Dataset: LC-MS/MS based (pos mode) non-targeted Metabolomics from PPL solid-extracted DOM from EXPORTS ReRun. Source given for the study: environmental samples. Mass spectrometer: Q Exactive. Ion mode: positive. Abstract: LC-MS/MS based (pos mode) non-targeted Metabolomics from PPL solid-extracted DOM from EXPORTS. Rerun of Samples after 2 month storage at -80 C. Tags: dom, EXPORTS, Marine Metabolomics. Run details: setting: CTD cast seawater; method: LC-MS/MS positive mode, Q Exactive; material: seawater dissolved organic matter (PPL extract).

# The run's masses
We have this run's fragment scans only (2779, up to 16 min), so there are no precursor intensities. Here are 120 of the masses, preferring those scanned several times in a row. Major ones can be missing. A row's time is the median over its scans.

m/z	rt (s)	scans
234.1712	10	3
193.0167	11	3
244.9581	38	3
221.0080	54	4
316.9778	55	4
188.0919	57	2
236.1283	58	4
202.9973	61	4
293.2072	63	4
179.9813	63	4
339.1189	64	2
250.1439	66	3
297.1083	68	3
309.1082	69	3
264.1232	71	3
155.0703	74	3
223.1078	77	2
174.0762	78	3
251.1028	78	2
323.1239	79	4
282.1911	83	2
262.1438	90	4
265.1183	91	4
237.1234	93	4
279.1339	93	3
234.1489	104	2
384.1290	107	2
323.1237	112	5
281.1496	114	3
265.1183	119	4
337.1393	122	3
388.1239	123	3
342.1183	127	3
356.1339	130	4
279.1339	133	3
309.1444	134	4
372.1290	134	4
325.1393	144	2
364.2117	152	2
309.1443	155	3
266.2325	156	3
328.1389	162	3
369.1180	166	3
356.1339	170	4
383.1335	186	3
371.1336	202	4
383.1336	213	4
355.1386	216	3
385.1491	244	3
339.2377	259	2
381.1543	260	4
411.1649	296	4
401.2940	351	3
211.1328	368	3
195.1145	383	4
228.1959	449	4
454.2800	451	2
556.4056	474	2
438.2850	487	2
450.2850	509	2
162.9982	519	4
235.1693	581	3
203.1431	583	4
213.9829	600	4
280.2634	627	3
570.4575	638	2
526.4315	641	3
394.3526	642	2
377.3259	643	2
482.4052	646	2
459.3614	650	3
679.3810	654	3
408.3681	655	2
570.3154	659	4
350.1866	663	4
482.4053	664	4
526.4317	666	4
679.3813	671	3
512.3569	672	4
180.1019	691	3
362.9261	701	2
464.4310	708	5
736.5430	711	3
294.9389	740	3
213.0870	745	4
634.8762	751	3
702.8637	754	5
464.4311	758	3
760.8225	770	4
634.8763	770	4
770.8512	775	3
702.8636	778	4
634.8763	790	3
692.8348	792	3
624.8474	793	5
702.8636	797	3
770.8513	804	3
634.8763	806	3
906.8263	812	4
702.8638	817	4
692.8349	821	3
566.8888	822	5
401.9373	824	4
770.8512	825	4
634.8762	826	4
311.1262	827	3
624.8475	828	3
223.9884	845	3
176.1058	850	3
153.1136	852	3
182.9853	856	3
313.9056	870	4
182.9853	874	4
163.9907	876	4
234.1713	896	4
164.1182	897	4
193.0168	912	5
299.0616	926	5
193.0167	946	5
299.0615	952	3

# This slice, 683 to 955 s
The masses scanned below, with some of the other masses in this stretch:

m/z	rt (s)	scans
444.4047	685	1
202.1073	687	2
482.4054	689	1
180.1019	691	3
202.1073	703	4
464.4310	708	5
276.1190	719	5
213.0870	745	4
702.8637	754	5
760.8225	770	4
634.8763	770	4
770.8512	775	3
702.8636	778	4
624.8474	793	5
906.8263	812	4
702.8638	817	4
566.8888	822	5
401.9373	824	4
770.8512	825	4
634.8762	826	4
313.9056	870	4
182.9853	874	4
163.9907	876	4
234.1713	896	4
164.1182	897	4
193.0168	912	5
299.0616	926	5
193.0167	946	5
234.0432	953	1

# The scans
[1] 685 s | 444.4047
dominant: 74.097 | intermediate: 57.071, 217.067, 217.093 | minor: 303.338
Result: Composition C26H54NO4+; not identified further. Another ion of the same compound would help confirm this. (p = 0.92).
Fragment ions: m/z 57.071 C4H9+ | m/z 74.097 C4H12N+

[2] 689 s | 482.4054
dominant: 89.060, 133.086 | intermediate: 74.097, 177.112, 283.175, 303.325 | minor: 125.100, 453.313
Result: Composition C25H56NO7+; not identified further. (p = 0.95). Class: Organooxygen compounds.
Fragment ions: m/z 283.175 C12H27O7+

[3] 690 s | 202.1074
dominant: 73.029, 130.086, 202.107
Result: Composition C9H16NO4+; not identified further. (p = 0.99). Class: Carboxylic acids and derivatives.
Fragment ions: m/z 73.029 C3H5O2+ | m/z 130.086 C6H12NO2+ (C3H4O2 lost) | m/z 202.107 C9H16NO4+ precursor

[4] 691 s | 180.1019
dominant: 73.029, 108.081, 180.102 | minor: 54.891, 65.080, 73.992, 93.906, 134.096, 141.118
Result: Composition C10H14NO2+; not identified further. (p = 1.00).
Fragment ions: m/z 73.029 C3H5O2+ | m/z 108.081 C7H10N+ (C3H4O2 lost) | m/z 134.096 C9H12N+ (CH2O2 lost) | m/z 180.102 C10H14NO2+ precursor
Possible structures for C10H13NO2 [M+H]+ (probability): 0.07 3-hydroxy-N-(4-methylphenyl)propanamide, Cc1ccc(NC(=O)CCO)cc1 | 0.03 5-(3-hydroxypropionyl)-2,3-dihydro-1H-pyrrolizine, O=C(CCO)c1ccc2n1CCC2 | 0.90 other

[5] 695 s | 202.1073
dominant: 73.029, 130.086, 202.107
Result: Composition C9H16NO4+; not identified further. (p = 0.99). Class: Carboxylic acids and derivatives.
Fragment ions: m/z 73.029 C3H5O2+ | m/z 130.086 C6H12NO2+ (C3H4O2 lost) | m/z 202.107 C9H16NO4+ precursor

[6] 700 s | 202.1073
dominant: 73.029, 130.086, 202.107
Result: Composition C9H16NO4+; not identified further. (p = 0.99). Class: Carboxylic acids and derivatives.
Fragment ions: m/z 73.029 C3H5O2+ | m/z 130.086 C6H12NO2+ (C3H4O2 lost) | m/z 202.107 C9H16NO4+ precursor

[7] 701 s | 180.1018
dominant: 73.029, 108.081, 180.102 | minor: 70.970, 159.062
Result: C10H14NO2+; most likely C10H13NO2 as [M+H]+. No structure assigned. (p = 0.94).
Fragment ions: m/z 73.029 C3H5O2+ | m/z 108.081 C7H10N+ (C3H4O2 lost) | m/z 180.102 C10H14NO2+ precursor

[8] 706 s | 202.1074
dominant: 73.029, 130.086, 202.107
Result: Composition C9H16NO4+; not identified further. (p = 0.99). Class: Carboxylic acids and derivatives.
Fragment ions: m/z 73.029 C3H5O2+ | m/z 130.086 C6H12NO2+ (C3H4O2 lost) | m/z 202.107 C9H16NO4+ precursor

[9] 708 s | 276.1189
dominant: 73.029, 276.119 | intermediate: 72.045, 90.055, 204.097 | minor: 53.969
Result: Composition C10H18N3O6+; not identified further. (p = 0.96).
Fragment ions: m/z 72.045 C3H6NO+ | m/z 73.029 C3H5O2+ | m/z 90.055 C3H8NO2+ | m/z 204.097 C7H14N3O4+ (C3H4O2 lost) | m/z 276.119 C10H18N3O6+ precursor

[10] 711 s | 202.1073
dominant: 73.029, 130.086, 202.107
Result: Composition C9H16NO4+; not identified further. (p = 0.99). Class: Carboxylic acids and derivatives.
Fragment ions: m/z 73.029 C3H5O2+ | m/z 130.086 C6H12NO2+ (C3H4O2 lost) | m/z 202.107 C9H16NO4+ precursor

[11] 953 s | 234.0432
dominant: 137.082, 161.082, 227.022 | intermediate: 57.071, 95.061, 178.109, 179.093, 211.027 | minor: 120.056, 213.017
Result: Low-mass fragments fit 120.056 C6H6N3+, 95.061 C5H7N2+.

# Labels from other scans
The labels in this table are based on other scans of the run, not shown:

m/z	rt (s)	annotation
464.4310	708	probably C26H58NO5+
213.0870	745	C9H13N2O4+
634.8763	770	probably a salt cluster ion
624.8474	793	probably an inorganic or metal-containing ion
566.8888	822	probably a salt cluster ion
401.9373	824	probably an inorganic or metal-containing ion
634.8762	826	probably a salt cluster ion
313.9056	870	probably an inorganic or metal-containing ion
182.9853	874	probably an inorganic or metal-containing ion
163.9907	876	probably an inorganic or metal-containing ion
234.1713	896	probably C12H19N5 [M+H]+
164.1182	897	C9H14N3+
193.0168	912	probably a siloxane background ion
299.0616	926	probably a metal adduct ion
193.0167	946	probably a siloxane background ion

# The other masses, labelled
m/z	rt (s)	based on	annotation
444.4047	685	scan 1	probably C26H54NO4+
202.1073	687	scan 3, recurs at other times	C9H16NO4+ (perhaps background, or a peak's tail)
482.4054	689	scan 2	C25H56NO7+, in a PEG-type series, so probably a contaminant
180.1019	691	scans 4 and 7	probably C10H13NO2 [M+H]+
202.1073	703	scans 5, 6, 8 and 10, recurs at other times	C9H16NO4+ (perhaps background, or a peak's tail)
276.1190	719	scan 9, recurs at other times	C10H18N3O6+ (perhaps background, or a peak's tail)
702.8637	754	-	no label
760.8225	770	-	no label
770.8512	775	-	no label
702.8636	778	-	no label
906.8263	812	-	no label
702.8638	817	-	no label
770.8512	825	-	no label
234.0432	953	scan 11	no label